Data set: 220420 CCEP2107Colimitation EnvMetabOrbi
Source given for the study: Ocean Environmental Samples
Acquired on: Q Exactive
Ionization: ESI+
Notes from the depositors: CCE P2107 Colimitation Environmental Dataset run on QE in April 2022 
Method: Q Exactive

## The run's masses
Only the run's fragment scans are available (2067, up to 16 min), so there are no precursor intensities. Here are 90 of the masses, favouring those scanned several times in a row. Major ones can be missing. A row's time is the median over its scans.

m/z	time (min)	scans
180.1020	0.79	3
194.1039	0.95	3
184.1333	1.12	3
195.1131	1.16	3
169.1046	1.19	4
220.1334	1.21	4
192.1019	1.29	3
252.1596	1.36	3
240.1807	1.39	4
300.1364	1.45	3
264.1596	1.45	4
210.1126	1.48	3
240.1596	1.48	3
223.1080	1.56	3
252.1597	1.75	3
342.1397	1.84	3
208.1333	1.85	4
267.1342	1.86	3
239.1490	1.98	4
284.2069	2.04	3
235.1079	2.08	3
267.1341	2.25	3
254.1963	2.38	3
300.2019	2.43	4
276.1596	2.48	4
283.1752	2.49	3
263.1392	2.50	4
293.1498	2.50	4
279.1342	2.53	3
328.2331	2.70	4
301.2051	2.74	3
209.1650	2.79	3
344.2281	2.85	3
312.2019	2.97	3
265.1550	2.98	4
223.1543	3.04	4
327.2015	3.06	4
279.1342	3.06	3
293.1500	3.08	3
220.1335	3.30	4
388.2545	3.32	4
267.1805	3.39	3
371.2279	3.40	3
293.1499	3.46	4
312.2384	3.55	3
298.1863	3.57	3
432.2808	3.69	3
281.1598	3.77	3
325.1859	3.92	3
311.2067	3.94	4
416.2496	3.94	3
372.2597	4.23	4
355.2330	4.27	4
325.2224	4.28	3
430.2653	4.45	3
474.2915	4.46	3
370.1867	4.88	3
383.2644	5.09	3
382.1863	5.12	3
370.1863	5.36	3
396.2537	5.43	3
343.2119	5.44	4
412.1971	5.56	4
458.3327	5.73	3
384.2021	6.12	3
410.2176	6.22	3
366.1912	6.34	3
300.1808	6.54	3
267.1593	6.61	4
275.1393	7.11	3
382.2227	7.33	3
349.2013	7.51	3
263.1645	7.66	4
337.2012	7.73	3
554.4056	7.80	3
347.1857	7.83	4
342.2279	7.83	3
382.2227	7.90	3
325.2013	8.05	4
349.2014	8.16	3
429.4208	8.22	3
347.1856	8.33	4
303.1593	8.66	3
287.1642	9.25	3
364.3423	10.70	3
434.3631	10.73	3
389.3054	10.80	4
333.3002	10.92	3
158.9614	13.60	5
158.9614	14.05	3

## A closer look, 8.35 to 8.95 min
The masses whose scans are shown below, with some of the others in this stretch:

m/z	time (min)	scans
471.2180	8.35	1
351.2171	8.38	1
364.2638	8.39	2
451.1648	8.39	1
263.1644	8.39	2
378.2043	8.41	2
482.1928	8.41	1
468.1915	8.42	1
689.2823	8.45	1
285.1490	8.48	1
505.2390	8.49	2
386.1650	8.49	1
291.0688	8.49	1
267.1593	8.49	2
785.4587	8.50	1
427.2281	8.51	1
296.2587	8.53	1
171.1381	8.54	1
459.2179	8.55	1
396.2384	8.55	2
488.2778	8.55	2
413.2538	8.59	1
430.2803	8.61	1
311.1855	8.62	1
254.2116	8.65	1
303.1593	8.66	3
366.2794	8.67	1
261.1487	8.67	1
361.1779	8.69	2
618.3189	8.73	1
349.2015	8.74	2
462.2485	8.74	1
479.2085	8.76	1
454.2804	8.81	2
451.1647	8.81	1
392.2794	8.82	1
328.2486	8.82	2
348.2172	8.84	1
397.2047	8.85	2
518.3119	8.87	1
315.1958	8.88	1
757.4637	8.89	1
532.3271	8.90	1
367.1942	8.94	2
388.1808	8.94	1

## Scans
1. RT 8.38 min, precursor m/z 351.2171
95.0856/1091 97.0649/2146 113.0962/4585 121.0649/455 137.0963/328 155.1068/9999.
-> Composition C20H31O5+; not identified further. Confidence 0.99.
Peak formulas, by exact mass: m/z 155.1068 C9H15O2+; m/z 121.0649 C8H9O+; m/z 113.0962 C7H13O+; m/z 97.0649 C6H9O+; m/z 95.0856 C7H11+

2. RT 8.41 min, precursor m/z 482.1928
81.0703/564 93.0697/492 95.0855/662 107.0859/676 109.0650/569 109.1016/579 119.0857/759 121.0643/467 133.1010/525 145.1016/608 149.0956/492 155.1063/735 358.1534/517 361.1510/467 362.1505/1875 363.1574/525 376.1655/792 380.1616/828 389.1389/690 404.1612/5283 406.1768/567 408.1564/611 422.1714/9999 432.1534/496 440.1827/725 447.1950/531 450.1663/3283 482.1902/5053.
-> C25H28N3O7+; most likely C25H27N3O7 as [M+H]+. No structure assigned. Confidence 0.85.
Peak formulas, by exact mass: m/z 482.1902 precursor; m/z 450.1663 C24H24N3O6+ (CH4O lost); m/z 440.1827 C23H26N3O6+ (C2H2O lost); m/z 422.1714 C23H24N3O5+ (C2H4O2 lost); m/z 408.1564 C22H22N3O5+ (C3H6O2 lost); m/z 406.1768 C23H24N3O4+ (C2H4O3 lost); m/z 404.1612 C23H22N3O4+ (C2H6O3 lost); m/z 389.1389 C24H21O5+ (CH7N3O2 lost); m/z 380.1616 C21H22N3O4+; m/z 376.1655 C22H22N3O3+; m/z 362.1505 C21H20N3O3+; m/z 155.1063 C9H15O2+; m/z 149.0956 C10H13O+; m/z 145.1016 C11H13+; m/z 133.1010 C10H13+; m/z 121.0643 C8H9O+; m/z 119.0857 C9H11+; m/z 109.1016 C8H13+; m/z 109.0650 C7H9O+; m/z 107.0859 C8H11+; m/z 95.0855 C7H11+; m/z 93.0697 C7H9+; m/z 81.0703 C6H9+

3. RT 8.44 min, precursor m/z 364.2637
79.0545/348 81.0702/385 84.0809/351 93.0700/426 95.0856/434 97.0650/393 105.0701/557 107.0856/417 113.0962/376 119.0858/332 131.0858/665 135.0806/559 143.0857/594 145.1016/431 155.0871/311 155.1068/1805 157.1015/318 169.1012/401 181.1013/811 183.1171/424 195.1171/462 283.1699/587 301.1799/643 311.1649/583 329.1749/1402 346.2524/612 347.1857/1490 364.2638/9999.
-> Mass differences fit H2O to 346.2524. By mass alone: 169.1012 C13H13+, 157.1015 C12H13+, 155.1068 C9H15O2+, 145.1016 C11H13+, 143.0857 C11H11+, 135.0806 C9H11O+, 131.0858 C10H11+, 119.0858 C9H11+, 113.0962 C7H13O+, 107.0856 C8H11+, 105.0701 C8H9+, 97.0650 C6H9O+, 95.0856 C7H11+, 93.0700 C7H9+, 84.0809 C5H10N+, 81.0702 C6H9+, 79.0545 C6H7+. Often a marker: 84.0809 (lysine or pipecolate immonium); isomers are possible.

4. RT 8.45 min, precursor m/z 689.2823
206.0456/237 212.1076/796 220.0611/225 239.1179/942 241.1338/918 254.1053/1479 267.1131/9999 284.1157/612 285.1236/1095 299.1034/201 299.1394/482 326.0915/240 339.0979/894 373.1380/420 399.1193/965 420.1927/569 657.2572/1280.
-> Ion formula probably C36H41N4O10+. Confidence 0.69.
Peak formulas, by exact mass: m/z 657.2572 C35H37N4O9+ (CH4O lost); m/z 420.1927 C24H26N3O4+; m/z 399.1193 C20H19N2O7+; m/z 339.0979 C18H15N2O5+; m/z 299.1394 C17H19N2O3+; m/z 285.1236 C16H17N2O3+; m/z 267.1131 C16H15N2O2+; m/z 254.1053 C15H14N2O2+•; m/z 241.1338 C15H17N2O+; m/z 239.1179 C15H15N2O+; m/z 212.1076 C14H14NO+

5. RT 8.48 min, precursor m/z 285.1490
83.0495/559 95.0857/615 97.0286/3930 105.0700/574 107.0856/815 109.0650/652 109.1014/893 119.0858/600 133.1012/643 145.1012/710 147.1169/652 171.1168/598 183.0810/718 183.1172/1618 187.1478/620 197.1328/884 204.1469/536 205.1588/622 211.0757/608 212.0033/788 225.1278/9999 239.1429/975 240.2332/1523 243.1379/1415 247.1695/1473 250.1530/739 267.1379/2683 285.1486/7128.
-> Composition C18H21O3+; not identified further. Confidence 0.99.
Peak formulas, by exact mass: m/z 285.1486 precursor; m/z 267.1379 C18H19O2+ (H2O lost); m/z 243.1379 C16H19O2+ (C2H2O lost); m/z 239.1429 C17H19O+ (CH2O2 lost); m/z 225.1278 C16H17O+ (C2H4O2 lost); m/z 211.0757 C14H11O2+ (C4H10O lost); m/z 197.1328 C15H17+ (C3H4O3 lost); m/z 187.1478 C14H19+ (C4H2O3 lost); m/z 183.1172 C14H15+; m/z 183.0810 C13H11O+; m/z 171.1168 C13H15+; m/z 147.1169 C11H15+; m/z 145.1012 C11H13+; m/z 133.1012 C10H13+; m/z 119.0858 C9H11+; m/z 109.1014 C8H13+; m/z 109.0650 C7H9O+; m/z 107.0856 C8H11+; m/z 105.0700 C8H9+; m/z 97.0286 C5H5O2+; m/z 95.0857 C7H11+; m/z 83.0495 C5H7O+

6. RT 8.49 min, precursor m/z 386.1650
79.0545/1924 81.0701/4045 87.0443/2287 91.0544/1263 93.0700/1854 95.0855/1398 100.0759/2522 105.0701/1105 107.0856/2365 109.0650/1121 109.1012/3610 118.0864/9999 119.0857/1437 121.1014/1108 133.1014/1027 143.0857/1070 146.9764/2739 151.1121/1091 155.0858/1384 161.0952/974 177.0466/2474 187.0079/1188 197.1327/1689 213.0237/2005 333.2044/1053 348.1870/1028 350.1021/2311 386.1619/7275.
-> By mass alone: 155.0858 C12H11+, 151.1121 C10H15O+, 143.0857 C11H11+, 133.1014 C10H13+, 119.0857 C9H11+, 118.0864 C5H12NO2+, 109.1012 C8H13+, 109.0650 C7H9O+, 107.0856 C8H11+, 105.0701 C8H9+, 100.0759 C5H10NO+, 95.0855 C7H11+, 93.0700 C7H9+, 91.0544 C7H7+, 87.0443 C4H7O2+, 81.0701 C6H9+, 79.0545 C6H7+. Ranked ion formulas (unconfirmed): C20H30Cl2NO2+ 0.18.

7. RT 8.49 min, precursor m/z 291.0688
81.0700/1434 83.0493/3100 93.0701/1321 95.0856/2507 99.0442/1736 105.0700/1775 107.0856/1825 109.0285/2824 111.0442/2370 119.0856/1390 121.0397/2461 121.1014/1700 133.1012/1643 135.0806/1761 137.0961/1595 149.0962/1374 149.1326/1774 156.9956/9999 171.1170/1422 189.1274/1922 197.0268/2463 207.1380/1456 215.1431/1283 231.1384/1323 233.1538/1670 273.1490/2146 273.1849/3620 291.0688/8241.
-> Likely 4-((4-(Allyloxy)phenyl)sulfonyl)phenol, C=CCOc1ccc(S(=O)(=O)c2ccc(O)cc2)cc1 or a close isomer (C15H14O4S, [M+H]+). Confidence 0.77.
Possible structures for C15H14O4S [M+H]+ (probability): 4-((4-(Allyloxy)phenyl)sulfonyl)phenol, C=CCOc1ccc(S(=O)(=O)c2ccc(O)cc2)cc1 (28%); 4-(4-hydroxyphenyl)sulfonyl-2-prop-2-enylphenol, C=CCc1cc(S(=O)(=O)c2ccc(O)cc2)ccc1O (4%); 4-(4-prop-1-en-2-yloxyphenyl)sulfonylphenol, C=C(C)Oc1ccc(S(=O)(=O)c2ccc(O)cc2)cc1 (3%); other (65%)
Peak formulas, by exact mass: m/z 291.0688 precursor; m/z 197.0268 C9H9O3S+ (C6H6O lost); m/z 171.1170 C13H15+; m/z 156.9956 C6H5O3S+; m/z 135.0806 C9H11O+; m/z 119.0856 C9H11+; m/z 111.0442 C6H7O2+; m/z 109.0285 C6H5O2+; m/z 107.0856 C8H11+; m/z 105.0700 C8H9+; m/z 99.0442 C5H7O2+; m/z 95.0856 C7H11+; m/z 93.0701 C7H9+; m/z 83.0493 C5H7O+; m/z 81.0700 C6H9+

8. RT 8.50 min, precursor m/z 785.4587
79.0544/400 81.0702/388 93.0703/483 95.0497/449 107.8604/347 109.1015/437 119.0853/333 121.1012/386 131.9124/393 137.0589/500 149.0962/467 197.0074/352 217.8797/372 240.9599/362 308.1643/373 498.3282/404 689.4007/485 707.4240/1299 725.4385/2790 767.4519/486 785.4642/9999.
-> Mass differences fit C2H4O2 to 725.4385. By mass alone: 149.0962 C10H13O+, 119.0853 C9H11+, 109.1015 C8H13+, 95.0497 C6H7O+, 93.0703 C7H9+, 81.0702 C6H9+, 79.0544 C6H7+.

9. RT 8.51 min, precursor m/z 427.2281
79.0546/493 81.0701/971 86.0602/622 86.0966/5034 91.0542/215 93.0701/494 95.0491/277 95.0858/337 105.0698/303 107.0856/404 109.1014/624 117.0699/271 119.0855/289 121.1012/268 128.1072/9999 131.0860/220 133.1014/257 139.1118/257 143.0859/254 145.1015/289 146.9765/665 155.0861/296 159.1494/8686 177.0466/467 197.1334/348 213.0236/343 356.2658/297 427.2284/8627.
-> By mass alone: 159.1494 C8H19N2O+, 128.1072 C7H14NO+, 109.1014 C8H13+, 86.0966 C5H12N+, 86.0602 C4H8NO+, 81.0701 C6H9+. Often a marker: 86.0966 (leucine or isoleucine immonium); isomers are possible. Ranked ion formulas (unconfirmed): C23H37Cl2N2O+ 0.09.

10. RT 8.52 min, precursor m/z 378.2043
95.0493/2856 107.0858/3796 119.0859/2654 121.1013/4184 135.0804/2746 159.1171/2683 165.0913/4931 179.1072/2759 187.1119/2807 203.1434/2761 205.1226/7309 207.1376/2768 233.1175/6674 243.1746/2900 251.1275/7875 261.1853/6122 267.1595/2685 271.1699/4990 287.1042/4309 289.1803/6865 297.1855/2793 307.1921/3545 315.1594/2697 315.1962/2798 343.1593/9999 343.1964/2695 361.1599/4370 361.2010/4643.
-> Ion formula probably C18H33ClNO5+. This scan alone may not settle the call. Confidence 0.74.
Peak formulas, by exact mass: m/z 315.1594 C16H26ClNO3+•; m/z 297.1855 C17H28ClNO+•; m/z 267.1595 C15H23O4+; m/z 261.1853 C17H25O2+; m/z 243.1746 C17H23O+; m/z 207.1376 C13H19O2+; m/z 205.1226 C13H17O2+; m/z 203.1434 C14H19O+; m/z 187.1119 C13H15O+; m/z 179.1072 C11H15O2+; m/z 165.0913 C10H13O2+; m/z 159.1171 C12H15+; m/z 135.0804 C9H11O+; m/z 119.0859 C9H11+; m/z 107.0858 C8H11+; m/z 95.0493 C6H7O+

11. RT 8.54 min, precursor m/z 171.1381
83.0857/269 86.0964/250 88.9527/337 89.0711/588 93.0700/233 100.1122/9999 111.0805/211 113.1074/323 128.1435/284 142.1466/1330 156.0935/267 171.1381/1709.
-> C10H19O2+; most likely C10H18O2 as [M+H]+. No structure assigned. Some main peaks are unassigned, so the spectrum may be mixed.

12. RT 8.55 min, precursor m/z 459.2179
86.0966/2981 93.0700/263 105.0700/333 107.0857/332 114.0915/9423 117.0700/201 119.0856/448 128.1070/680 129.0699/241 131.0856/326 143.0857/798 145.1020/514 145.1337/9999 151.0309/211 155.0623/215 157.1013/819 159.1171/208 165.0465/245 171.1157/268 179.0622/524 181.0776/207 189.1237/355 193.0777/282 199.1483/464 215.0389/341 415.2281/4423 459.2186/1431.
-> Ion formula probably C23H37Cl2N2O3+. Confidence 0.65.
Peak formulas, by exact mass: m/z 459.2186 precursor; m/z 415.2281 C22H37Cl2N2O+ (CO2 lost); m/z 199.1483 C15H19+; m/z 179.0622 C11H12Cl+; m/z 157.1013 C12H13+; m/z 145.1337 C7H17N2O+; m/z 145.1020 C11H13+; m/z 143.0857 C11H11+; m/z 128.1070 C7H14NO+; m/z 119.0856 C9H11+; m/z 114.0915 C6H12NO+; m/z 86.0966 C5H12N+

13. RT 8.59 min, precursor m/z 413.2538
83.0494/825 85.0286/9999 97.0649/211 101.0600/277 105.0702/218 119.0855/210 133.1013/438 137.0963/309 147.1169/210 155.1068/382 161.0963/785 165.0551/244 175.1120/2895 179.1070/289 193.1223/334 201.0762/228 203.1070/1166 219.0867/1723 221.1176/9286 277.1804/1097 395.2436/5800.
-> Ion formula probably C22H37O7+. Confidence 0.80.
Peak formulas, by exact mass: m/z 395.2436 C22H35O6+ (H2O lost); m/z 277.1804 C17H25O3+; m/z 221.1176 C13H17O3+; m/z 219.0867 C9H15O6+; m/z 203.1070 C13H15O2+; m/z 175.1120 C12H15O+; m/z 161.0963 C11H13O+; m/z 133.1013 C10H13+; m/z 85.0286 C4H5O2+; m/z 83.0494 C5H7O+

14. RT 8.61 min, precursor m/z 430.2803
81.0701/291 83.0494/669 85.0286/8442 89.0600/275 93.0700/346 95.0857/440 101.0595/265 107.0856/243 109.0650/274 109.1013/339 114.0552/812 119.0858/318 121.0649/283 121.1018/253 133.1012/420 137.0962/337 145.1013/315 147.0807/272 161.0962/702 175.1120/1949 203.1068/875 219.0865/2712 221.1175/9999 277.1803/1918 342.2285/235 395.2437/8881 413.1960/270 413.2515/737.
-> Composition C22H40NO7+; not identified further. Confidence 0.91.
Peak formulas, by exact mass: m/z 395.2437 C22H35O6+ (H2O + NH3 lost); m/z 221.1175 C13H17O3+; m/z 219.0865 C9H15O6+; m/z 203.1068 C13H15O2+; m/z 175.1120 C12H15O+; m/z 161.0962 C11H13O+; m/z 133.1012 C10H13+; m/z 95.0857 C7H11+; m/z 85.0286 C4H5O2+; m/z 83.0494 C5H7O+

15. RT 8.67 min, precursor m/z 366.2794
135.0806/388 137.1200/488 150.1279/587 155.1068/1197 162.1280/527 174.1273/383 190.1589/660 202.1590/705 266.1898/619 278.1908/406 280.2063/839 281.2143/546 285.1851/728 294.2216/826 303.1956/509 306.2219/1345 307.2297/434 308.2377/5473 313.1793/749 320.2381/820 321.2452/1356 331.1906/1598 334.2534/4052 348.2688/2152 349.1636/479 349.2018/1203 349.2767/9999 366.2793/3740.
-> C25H36NO+; most likely C25H35NO as [M+H]+. No structure assigned. Confidence 0.90.
Possible structures for C25H35NO [M+H]+ (probability): CC1=C2CC34CCC(C)C2(CC1)C3(C)CC#CCC1CCCC12C[N+]2([O-])C4 (in silico) (13%); other (87%)
Peak formulas, by exact mass: m/z 366.2793 precursor; m/z 349.2767 C25H35N+•; m/z 348.2688 C25H34N+ (H2O lost); m/z 334.2534 C24H32N+ (CH4O lost); m/z 321.2452 C23H31N+•; m/z 320.2381 C23H30N+ (C2H6O lost); m/z 308.2377 C22H30N+ (C3H6O lost); m/z 306.2219 C22H28N+ (C3H8O lost); m/z 294.2216 C21H28N+ (C4H8O lost); m/z 280.2063 C20H26N+ (C5H10O lost); m/z 278.1908 C20H24N+ (C5H12O lost); m/z 266.1898 C19H24N+; m/z 202.1590 C14H20N+; m/z 190.1589 C13H20N+; m/z 162.1280 C11H16N+; m/z 150.1279 C10H16N+

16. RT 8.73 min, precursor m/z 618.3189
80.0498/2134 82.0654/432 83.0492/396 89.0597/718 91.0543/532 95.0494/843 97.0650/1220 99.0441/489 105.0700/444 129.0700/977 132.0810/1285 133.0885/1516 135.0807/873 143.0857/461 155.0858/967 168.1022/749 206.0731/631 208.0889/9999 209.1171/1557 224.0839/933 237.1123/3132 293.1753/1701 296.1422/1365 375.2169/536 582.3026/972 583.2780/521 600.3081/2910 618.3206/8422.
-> Mass differences fit H2O to 600.3081. Ranked ion formulas (unconfirmed): C33H49NO8P+ 0.62; C35H44N3O7+ 0.21; C26H54NO11P2+ 0.12. The first would be C33H48NO8P as [M+H]+. If C33H49NO8P+: assigned product ions: 600.3081 C33H47NO7P+, 375.2169 C22H31O5+, 296.1422 C15H23NO3P+, 293.1753 C17H25O4+, 237.1123 C13H17O4+, 209.1171 C12H17O3+, 168.1022 C9H14NO2+, 155.0858 C12H11+, 143.0857 C11H11+, 135.0807 C9H11O+, 132.0810 C9H10N+, 129.0700 C10H9+, 105.0700 C8H9+, 99.0441 C5H7O2+, 97.0650 C6H9O+, 95.0494 C6H7O+, 91.0543 C7H7+, 82.0654 C5H8N+, 80.0498 C5H6N+.

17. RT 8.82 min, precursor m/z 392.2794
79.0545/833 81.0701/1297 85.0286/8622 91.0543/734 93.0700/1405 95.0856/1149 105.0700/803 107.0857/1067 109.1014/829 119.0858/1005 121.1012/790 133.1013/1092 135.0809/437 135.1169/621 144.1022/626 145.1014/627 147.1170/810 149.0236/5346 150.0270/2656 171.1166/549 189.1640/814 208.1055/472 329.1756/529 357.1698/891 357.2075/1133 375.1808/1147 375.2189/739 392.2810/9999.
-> Composition C23H38NO4+; not identified further. Confidence 1.00.
Peak formulas, by exact mass: m/z 392.2810 precursor; m/z 189.1640 C14H21+; m/z 171.1166 C13H15+; m/z 149.0236 C8H5O3+; m/z 147.1170 C11H15+; m/z 145.1014 C11H13+; m/z 144.1022 C7H14NO2+; m/z 135.1169 C10H15+; m/z 135.0809 C9H11O+; m/z 133.1013 C10H13+; m/z 119.0858 C9H11+; m/z 109.1014 C8H13+; m/z 107.0857 C8H11+; m/z 105.0700 C8H9+; m/z 95.0856 C7H11+; m/z 93.0700 C7H9+; m/z 91.0543 C7H7+; m/z 85.0286 C4H5O2+; m/z 81.0701 C6H9+; m/z 79.0545 C6H7+

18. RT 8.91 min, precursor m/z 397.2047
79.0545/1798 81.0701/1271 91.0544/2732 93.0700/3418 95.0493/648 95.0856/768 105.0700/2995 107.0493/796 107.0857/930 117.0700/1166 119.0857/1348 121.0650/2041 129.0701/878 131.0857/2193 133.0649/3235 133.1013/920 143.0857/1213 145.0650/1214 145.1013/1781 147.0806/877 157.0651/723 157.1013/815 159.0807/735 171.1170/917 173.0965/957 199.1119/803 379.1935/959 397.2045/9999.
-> Mass differences fit H2O to 379.1935. Ranked ion formulas (unconfirmed): C21H33O5S+ 0.74; C24H30ClN2O+ 0.17. The first would be C21H32O5S as [M+H]+. If C21H33O5S+: fragments: 379.1935 C21H31O4S+, 199.1119 C14H15O+, 173.0965 C12H13O+, 171.1170 C13H15+, 159.0807 C11H11O+, 157.1013 C12H13+, 157.0651 C11H9O+, 147.0806 C10H11O+, 145.1013 C11H13+, 145.0650 C10H9O+, 143.0857 C11H11+, 133.1013 C10H13+, 133.0649 C9H9O+, 131.0857 C10H11+, 129.0701 C10H9+, 121.0650 C8H9O+, 119.0857 C9H11+, 117.0700 C9H9+, 107.0857 C8H11+, 107.0493 C7H7O+, 105.0700 C8H9+, 95.0856 C7H11+, 95.0493 C6H7O+, 93.0700 C7H9+, 91.0544 C7H7+, 81.0701 C6H9+, 79.0545 C6H7+.

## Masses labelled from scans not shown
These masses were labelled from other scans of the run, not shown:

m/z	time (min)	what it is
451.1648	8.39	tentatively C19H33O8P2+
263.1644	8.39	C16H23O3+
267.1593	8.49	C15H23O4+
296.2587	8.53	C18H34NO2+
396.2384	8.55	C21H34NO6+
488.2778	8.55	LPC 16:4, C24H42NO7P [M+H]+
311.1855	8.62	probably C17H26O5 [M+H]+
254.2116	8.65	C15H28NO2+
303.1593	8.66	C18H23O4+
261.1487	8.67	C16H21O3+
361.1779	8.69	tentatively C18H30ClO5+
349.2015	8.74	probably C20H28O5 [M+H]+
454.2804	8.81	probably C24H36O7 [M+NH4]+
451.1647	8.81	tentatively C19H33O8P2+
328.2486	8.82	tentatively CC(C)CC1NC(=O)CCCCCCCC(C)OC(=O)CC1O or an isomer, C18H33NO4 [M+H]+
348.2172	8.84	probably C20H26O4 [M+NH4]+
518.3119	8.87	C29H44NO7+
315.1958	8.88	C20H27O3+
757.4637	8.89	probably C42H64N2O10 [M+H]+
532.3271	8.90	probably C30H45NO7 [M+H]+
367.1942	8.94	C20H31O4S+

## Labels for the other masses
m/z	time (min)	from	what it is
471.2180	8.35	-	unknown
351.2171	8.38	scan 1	C20H31O5+
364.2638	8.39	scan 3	unknown
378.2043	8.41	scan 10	tentatively C18H33ClNO5+
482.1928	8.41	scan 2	probably C25H27N3O7 [M+H]+
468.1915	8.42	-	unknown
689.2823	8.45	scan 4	tentatively C36H41N4O10+
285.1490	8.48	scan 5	C18H21O3+
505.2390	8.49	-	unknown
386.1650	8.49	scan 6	unknown
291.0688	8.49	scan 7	likely 4-((4-(Allyloxy)phenyl)sulfonyl)phenol or an isomer, C15H14O4S [M+H]+, usually a lab contaminant
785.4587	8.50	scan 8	unknown
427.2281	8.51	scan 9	unknown
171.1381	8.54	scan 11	probably C10H18O2 [M+H]+ (the spectrum may be mixed)
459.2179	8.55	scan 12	tentatively C23H37Cl2N2O3+
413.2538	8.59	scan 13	tentatively C22H37O7+
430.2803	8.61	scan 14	C22H40NO7+
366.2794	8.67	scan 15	probably C25H35NO [M+H]+
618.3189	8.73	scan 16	unknown
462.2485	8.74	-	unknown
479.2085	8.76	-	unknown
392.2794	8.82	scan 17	C23H38NO4+
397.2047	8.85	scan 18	unknown
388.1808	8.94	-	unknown